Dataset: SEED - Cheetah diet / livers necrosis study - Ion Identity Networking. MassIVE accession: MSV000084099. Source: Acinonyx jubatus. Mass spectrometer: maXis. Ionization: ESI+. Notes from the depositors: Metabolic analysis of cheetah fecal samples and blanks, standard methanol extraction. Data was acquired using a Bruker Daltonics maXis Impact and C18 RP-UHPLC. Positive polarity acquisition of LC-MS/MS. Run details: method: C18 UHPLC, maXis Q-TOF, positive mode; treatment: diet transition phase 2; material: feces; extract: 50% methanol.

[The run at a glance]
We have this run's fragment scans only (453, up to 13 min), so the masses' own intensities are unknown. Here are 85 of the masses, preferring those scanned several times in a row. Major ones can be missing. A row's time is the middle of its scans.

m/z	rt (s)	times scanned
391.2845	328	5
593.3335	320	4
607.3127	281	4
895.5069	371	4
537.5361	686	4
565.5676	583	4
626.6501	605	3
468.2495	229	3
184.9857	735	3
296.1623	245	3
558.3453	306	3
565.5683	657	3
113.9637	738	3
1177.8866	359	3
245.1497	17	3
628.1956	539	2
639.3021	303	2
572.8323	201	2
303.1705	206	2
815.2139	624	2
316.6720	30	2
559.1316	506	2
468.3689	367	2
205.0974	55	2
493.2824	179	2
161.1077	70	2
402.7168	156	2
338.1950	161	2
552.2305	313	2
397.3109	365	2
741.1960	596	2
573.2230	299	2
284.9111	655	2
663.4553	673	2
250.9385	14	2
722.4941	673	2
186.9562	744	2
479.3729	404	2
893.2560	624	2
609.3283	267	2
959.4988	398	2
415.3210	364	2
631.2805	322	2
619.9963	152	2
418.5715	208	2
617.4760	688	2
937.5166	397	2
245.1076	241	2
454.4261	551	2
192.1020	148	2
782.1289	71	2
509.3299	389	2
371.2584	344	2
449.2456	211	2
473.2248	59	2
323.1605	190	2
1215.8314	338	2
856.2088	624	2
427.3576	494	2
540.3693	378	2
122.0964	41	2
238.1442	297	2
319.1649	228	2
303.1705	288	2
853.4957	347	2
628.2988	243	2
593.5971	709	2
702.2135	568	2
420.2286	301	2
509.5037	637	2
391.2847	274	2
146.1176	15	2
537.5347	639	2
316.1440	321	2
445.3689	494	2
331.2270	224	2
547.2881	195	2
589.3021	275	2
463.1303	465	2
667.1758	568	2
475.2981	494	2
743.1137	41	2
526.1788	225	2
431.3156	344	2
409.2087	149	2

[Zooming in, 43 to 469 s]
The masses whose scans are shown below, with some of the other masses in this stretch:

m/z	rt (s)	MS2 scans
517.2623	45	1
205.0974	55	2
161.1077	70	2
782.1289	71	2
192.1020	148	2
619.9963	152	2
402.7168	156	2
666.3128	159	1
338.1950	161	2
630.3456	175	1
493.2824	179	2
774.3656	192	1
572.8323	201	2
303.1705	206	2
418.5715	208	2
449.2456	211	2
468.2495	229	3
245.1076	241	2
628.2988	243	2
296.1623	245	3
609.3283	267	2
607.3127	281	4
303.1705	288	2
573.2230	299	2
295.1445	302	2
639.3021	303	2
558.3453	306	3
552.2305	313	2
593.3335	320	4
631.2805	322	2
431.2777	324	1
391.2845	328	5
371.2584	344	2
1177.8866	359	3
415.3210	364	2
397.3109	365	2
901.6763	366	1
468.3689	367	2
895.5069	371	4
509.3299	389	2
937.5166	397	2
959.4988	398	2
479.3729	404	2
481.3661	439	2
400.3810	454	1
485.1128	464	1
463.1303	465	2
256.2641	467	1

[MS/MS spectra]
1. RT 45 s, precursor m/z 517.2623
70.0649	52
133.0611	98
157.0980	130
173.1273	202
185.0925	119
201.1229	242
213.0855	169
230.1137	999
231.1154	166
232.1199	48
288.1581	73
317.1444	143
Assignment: C21H37N6O9+; most likely C21H36N6O9 as [M+H]+. No structure assigned.
Peaks:
70.0649: C4H8N+
133.0611: C4H9N2O3+
157.0980: C7H13N2O2+
185.0925: C8H13N2O3+
201.1229: C9H17N2O3+
213.0855: C7H11N5O3+•
230.1137: C9H16N3O4+

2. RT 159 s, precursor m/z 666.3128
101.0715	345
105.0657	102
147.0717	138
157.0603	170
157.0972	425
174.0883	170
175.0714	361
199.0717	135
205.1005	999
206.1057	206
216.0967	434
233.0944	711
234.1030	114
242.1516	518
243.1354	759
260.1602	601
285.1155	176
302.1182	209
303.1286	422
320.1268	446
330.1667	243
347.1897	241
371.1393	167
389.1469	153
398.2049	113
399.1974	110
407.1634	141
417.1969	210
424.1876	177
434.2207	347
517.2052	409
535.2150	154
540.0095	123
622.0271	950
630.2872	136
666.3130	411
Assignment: C26H48N7O11S+; most likely C26H47N7O11S as [M+H]+. No structure assigned.
Peaks:
101.0715: C4H9N2O+
105.0657: C3H9N2O2+
157.0603: C6H9N2O3+
157.0972: C7H13N2O2+
174.0883: C6H12N3O3+
175.0714: C6H11N2O4+
199.0717: C8H11N2O4+
243.1354: C12H15N6+
260.1602: C11H22N3O4+
371.1393: C15H23N4O5S+
399.1974: C15H31N2O10+
666.3130: C26H48N7O11S+ precursor

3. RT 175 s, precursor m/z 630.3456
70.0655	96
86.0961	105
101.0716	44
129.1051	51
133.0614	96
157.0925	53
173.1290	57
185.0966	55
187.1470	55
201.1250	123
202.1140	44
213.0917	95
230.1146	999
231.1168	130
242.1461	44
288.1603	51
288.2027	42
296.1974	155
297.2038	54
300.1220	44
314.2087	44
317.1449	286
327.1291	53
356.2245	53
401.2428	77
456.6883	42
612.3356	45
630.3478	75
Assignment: C27H48N7O10+; most likely C27H47N7O10 as [M+H]+. No structure assigned.
Peaks:
70.0655: C4H8N+
86.0961: C5H12N+
101.0716: C4H9N2O+
133.0614: C4H9N2O3+
173.1290: C8H17N2O2+
185.0966: C13H13O+
213.0917: C14H13O2+
242.1461: C6H20N5O5+
288.1603: C17H22NO3+
288.2027: C12H26N5O3+
296.1974: C15H26N3O3+
297.2038: C13H25N6O2+
356.2245: C11H30N7O6+
612.3356: C27H46N7O9+ (loss of H2O)
630.3478: C27H48N7O10+ precursor

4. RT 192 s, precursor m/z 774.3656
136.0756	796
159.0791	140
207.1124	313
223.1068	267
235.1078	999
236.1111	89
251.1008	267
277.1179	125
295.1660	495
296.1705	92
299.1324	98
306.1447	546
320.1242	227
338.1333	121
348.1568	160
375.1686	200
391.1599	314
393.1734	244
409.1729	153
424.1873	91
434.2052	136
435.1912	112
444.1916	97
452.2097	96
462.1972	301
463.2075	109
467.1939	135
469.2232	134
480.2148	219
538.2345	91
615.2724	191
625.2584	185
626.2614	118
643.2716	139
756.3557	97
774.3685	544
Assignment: C36H52N7O12+; most likely C36H51N7O12 as [M+H]+. No structure assigned.
Peaks:
136.0756: C8H10NO+
159.0791: C9H9N3+•
207.1124: C11H15N2O2+
223.1068: C9H13N5O2+•
235.1078: C12H15N2O3+
277.1179: C14H17N2O4+
306.1447: C15H20N3O4+
320.1242: C15H18N3O5+
391.1599: C17H27O10+
409.1729: C18H25N4O7+
435.1912: C25H27N2O5+
444.1916: C26H26N3O4+
452.2097: C15H30N7O9+
467.1939: C24H27N4O6+
469.2232: C27H33O7+
538.2345: C20H36N5O12+
625.2584: C27H39N5O12+•
643.2716: C30H39N6O10+ (loss of C6H13NO2)
756.3557: C36H50N7O11+ (loss of H2O)
774.3685: C36H52N7O12+ precursor
Possible structures for C36H51N7O12 [M+H]+ (probability):
CC(C)CC(NC(=O)C(Cc1ccc(O)cc1)NC(=O)C(CO)NC(=O)C(CO)NC(=O)C(C)NC(=O)C(C)NC(=O)C(N)Cc1ccc(O)cc1)C(=O)O (in silico): 0.15
none of these: 0.85

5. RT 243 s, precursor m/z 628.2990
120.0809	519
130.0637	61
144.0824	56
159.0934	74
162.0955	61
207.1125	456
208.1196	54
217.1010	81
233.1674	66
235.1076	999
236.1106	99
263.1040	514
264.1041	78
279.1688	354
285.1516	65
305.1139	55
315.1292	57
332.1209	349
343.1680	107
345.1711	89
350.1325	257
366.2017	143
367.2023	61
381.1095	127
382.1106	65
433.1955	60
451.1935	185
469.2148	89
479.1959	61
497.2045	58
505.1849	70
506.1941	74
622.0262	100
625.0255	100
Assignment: C31H42N5O9+; most likely C31H41N5O9 as [M+H]+. No structure assigned.
Peaks:
120.0809: C8H10N+
207.1125: C11H15N2O2+
208.1196: C9H14N5O+
217.1010: C17H13+
235.1076: C12H15N2O3+
305.1139: C15H17N2O5+
315.1292: C12H19N4O6+
332.1209: C11H18N5O7+
343.1680: C22H21N3O+•
350.1325: C13H22N2O9+•
366.2017: C18H28N3O5+
381.1095: C20H17N2O6+
497.2045: C25H29N4O7+ (loss of C6H13NO2)

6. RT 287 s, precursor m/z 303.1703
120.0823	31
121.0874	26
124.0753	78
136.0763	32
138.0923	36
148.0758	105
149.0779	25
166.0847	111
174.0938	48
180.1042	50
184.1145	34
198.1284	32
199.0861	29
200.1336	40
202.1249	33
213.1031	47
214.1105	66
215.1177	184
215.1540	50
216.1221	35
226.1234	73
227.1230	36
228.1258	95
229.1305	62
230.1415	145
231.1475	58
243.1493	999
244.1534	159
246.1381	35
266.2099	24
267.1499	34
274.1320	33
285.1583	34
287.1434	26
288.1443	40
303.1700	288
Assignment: Composition C17H23N2O3+; not identified further.
Peaks:
124.0753: C7H10NO+ (loss of C10H13NO2)
148.0758: C9H10NO+ (loss of C8H13NO2)
213.1031: C13H13N2O+ (loss of C4H10O2)
215.1177: C13H15N2O+ (loss of C4H8O2)
215.1540: C14H19N2+ (loss of C3H4O3)
226.1234: C15H16NO+ (loss of C2H7NO2)
230.1415: C14H18N2O+•
243.1493: C15H19N2O+ (loss of C2H4O2)
303.1700: C17H23N2O3+ precursor

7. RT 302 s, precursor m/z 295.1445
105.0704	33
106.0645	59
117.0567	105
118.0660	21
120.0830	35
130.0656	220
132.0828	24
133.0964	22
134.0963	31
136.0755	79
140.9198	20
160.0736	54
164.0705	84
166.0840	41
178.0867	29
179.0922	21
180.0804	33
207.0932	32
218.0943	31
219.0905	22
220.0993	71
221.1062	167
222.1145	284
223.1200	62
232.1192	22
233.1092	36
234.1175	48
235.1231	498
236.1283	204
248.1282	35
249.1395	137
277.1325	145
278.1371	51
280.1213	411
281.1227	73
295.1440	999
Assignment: Composition C18H19N2O2+; not identified further. Class: Indoles and derivatives.
Peaks:
105.0704: C8H9+ (loss of C10H10N2O2)
106.0645: C7H8N+ (loss of C11H11NO2)
117.0567: C8H7N+•
118.0660: C8H8N+ (loss of C10H11NO2)
130.0656: C9H8N+ (loss of C9H11NO2)
134.0963: C9H12N+ (loss of C9H7NO2)
136.0755: C8H10NO+ (loss of C10H9NO)
164.0705: C9H10NO2+ (loss of C9H9N)
178.0867: C10H12NO2+ (loss of C8H7N)
180.0804: C13H10N+ (loss of C5H9NO2)
220.0993: C15H12N2+•
222.1145: C15H14N2+•
235.1231: C16H15N2+ (loss of C2H4O2)
249.1395: C17H17N2+ (loss of CH2O2)
280.1213: C17H16N2O2+•
295.1440: C18H19N2O2+ precursor

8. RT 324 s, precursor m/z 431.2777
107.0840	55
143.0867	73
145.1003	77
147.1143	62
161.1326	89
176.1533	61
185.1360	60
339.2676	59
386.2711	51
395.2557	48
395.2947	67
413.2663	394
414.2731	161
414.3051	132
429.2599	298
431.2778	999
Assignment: Composition C24H40NaO5+; not identified further.
Peaks:
161.1326: C12H17+
339.2676: C24H35O+
413.2663: C24H38NaO4+ (loss of H2O)
414.2731: C24H39NaO4+•
431.2778: C24H40NaO5+ precursor

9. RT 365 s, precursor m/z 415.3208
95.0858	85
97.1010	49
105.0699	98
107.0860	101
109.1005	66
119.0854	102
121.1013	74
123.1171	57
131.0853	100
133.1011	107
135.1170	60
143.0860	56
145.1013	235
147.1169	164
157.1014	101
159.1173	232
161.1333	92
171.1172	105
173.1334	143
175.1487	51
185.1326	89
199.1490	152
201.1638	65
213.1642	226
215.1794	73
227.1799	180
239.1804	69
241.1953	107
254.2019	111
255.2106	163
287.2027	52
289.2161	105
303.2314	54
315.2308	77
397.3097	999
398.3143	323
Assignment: Composition C27H43O3+; not identified further. Class: Steroids and steroid derivatives.
Peaks:
95.0858: C7H11+
97.1010: C7H13+
105.0699: C8H9+
107.0860: C8H11+
109.1005: C8H13+
119.0854: C9H11+
121.1013: C9H13+
123.1171: C9H15+
131.0853: C10H11+
133.1011: C10H13+
135.1170: C10H15+
143.0860: C11H11+
145.1013: C11H13+
147.1169: C11H15+
157.1014: C12H13+
159.1173: C12H15+
161.1333: C12H17+
171.1172: C13H15+
173.1334: C13H17+
175.1487: C13H19+
185.1326: C14H17+
199.1490: C15H19+
201.1638: C15H21+
213.1642: C16H21+
215.1794: C16H23+
227.1799: C17H23+ (loss of C10H20O3)
239.1804: C18H23+ (loss of C9H20O3)
241.1953: C18H25+ (loss of C9H18O3)
255.2106: C19H27+ (loss of C8H16O3)
289.2161: C19H29O2+ (loss of C8H14O)
303.2314: C20H31O2+ (loss of C7H12O)
397.3097: C27H41O2+ (loss of H2O)

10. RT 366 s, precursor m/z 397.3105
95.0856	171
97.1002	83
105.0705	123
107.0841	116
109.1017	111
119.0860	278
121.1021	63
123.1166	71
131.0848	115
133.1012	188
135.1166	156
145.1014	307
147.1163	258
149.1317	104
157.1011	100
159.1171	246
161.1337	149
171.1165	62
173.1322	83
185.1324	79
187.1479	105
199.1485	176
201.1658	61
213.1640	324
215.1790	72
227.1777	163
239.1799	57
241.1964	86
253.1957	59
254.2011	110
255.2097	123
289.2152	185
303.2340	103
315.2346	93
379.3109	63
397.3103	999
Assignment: Composition C27H41O2+; not identified further.
Peaks:
95.0856: C7H11+
105.0705: C8H9+
109.1017: C8H13+
119.0860: C9H11+
121.1021: C9H13+
123.1166: C9H15+
131.0848: C10H11+
133.1012: C10H13+
135.1166: C10H15+
145.1014: C11H13+
147.1163: C11H15+
149.1317: C11H17+
157.1011: C12H13+
159.1171: C12H15+
171.1165: C13H15+
173.1322: C13H17+
185.1324: C14H17+
187.1479: C14H19+
199.1485: C15H19+ (loss of C12H22O2)
213.1640: C16H21+ (loss of C11H20O2)
215.1790: C16H23+ (loss of C11H18O2)
239.1799: C18H23+ (loss of C9H18O2)
253.1957: C19H25+ (loss of C8H16O2)
397.3103: C27H41O2+ precursor

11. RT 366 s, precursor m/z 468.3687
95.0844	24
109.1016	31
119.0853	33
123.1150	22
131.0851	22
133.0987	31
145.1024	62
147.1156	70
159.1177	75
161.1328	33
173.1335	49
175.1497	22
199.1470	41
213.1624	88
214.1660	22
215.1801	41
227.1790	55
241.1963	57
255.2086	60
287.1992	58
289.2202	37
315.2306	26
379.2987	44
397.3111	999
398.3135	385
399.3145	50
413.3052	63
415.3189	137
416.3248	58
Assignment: Likely trihydroxycholestanoic acid, CC(CCCC(C)C1CCC2C3C(O)CC4CC(O)CCC4(C)C3CC(O)C12C)C(=O)O or a close isomer (C27H46O5, [M+NH4]+). Class: Steroids and steroid derivatives. This scan alone may not settle the call.
Peaks:
159.1177: C12H15+
173.1335: C13H17+
215.1801: C16H23+
227.1790: C17H23+
241.1963: C18H25+
379.2987: C27H39O+
397.3111: C27H41O2+
Possible structures for C27H46O5 [M+NH4]+ (probability):
trihydroxycholestanoic acid, CC(CCCC(C)C1CCC2C3C(O)CC4CC(O)CCC4(C)C3CC(O)C12C)C(=O)O: 0.10
CCCC1C(O)C2C(CC(O)C3(C)C(C(C)CCC(=O)O)CCC23)C2(C)CCC(O)CC12: 0.06
1beta,3alpha,7alpha-trihydroxy-5beta-cholestan-26-oic acid, CC(CCCC(C)C1CCC2C3C(O)CC4CC(O)CC(O)C4(C)C3CCC12C)C(=O)O: 0.05
CC(CCCC(C)C1CC(O)C2C3C(O)CC4CC(O)CCC4(C)C3CCC12C)C(=O)O: 0.04
none of these: 0.75

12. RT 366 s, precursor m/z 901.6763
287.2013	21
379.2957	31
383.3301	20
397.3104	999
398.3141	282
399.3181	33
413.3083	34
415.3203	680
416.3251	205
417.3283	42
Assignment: Elutes with scan 11, and the two masses fit one molecule, C27H46O5, as [M+NH4]+ there and [2M+H]+ here. The ion is then C54H93O10+.
Peaks:
397.3104: C27H41O2+
415.3203: C27H43O3+

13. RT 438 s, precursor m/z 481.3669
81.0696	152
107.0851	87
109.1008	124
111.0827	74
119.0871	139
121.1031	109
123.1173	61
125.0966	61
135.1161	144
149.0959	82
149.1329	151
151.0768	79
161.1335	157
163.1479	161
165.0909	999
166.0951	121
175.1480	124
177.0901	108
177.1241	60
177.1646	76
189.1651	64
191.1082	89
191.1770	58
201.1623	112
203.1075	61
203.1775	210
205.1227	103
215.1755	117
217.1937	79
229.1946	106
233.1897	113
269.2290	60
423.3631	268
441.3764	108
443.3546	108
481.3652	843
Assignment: By mass alone: 163.1479 C12H19+, 149.1329 C11H17+, 149.0959 C10H13O+, 125.0966 C8H13O+, 123.1173 C9H15+, 109.1008 C8H13+, 107.0851 C8H11+, 81.0696 C6H9+. Formula candidates: C32H49O3+ 0.39.

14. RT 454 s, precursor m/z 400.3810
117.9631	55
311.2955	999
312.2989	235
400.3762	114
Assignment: Composition C24H50NO3+; not identified further.
Peaks:
311.2955: C20H39O2+ (loss of C4H11NO)
400.3762: C24H50NO3+ precursor
Possible structures for C24H50NO3 [M]+ (probability):
2-hydroxyethyl-dimethyl-(2-octadecanoyloxyethyl)azanium, CCCCCCCCCCCCCCCCCC(=O)OCC[N+](C)(C)CCO: 0.40
none of these: 0.60

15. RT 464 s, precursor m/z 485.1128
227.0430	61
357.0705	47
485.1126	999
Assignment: Reads as siloxane background ion. This scan alone may not settle the call.

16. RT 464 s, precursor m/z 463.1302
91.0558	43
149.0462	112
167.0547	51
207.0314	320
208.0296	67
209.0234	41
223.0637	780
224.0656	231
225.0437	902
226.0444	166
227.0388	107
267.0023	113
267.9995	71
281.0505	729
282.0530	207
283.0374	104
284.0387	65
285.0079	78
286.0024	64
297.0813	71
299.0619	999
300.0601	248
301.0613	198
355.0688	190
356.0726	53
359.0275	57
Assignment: By mass alone: 149.0462 C6H5N4O+. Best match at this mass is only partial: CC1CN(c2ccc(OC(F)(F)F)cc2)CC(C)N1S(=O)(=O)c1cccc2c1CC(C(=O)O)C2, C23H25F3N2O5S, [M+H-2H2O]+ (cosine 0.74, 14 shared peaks).

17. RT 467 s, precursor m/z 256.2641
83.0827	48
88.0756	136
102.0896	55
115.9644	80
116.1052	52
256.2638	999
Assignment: C16H34NO+; most likely C16H33NO as [M+H]+. No structure assigned.

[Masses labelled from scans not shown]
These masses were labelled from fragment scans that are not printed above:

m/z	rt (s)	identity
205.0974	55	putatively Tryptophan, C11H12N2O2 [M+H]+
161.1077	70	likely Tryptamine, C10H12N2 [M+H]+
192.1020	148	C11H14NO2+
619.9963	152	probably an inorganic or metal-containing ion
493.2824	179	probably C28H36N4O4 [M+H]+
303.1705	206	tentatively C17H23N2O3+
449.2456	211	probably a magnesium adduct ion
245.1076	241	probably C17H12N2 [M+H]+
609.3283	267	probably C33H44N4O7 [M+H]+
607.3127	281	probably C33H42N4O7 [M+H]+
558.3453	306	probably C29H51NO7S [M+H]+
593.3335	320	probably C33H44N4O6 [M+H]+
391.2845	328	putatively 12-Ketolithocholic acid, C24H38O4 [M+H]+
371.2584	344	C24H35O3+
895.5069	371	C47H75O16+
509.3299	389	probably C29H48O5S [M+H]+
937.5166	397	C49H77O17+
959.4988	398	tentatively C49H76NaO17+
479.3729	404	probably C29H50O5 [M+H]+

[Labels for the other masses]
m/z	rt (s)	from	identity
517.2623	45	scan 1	probably C21H36N6O9 [M+H]+
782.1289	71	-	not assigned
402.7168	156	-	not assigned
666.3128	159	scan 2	probably C26H47N7O11S [M+H]+
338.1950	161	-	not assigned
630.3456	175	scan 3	probably C27H47N7O10 [M+H]+
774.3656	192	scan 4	probably C36H51N7O12 [M+H]+
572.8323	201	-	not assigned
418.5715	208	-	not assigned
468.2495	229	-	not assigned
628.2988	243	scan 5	probably C31H41N5O9 [M+H]+
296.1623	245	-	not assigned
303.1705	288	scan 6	C17H23N2O3+
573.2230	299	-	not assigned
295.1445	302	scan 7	C18H19N2O2+
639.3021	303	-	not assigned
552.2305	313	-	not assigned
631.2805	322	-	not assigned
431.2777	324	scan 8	C24H40NaO5+
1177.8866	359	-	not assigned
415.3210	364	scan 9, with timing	probably [M+H-2H2O]+ of the molecule that gives 468.3689 (likely trihydroxycholestanoic acid or an isomer)
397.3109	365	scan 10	C27H41O2+
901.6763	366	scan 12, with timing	probably [2M+H]+ of the molecule that gives 468.3689 (likely trihydroxycholestanoic acid or an isomer)
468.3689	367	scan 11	likely trihydroxycholestanoic acid or an isomer, C27H46O5 [M+NH4]+
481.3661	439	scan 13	not assigned
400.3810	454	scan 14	C24H50NO3+
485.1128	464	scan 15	probably a siloxane background ion
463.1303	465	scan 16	not assigned
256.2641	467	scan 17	probably C16H33NO [M+H]+

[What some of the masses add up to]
- At 367 s, 3 masses probably come from one molecule, likely trihydroxycholestanoic acid or an isomer (C27H46O5): 468.3689 [M+NH4]+, 415.3210 [M+H-2H2O]+ and 901.6763 [2M+H]+.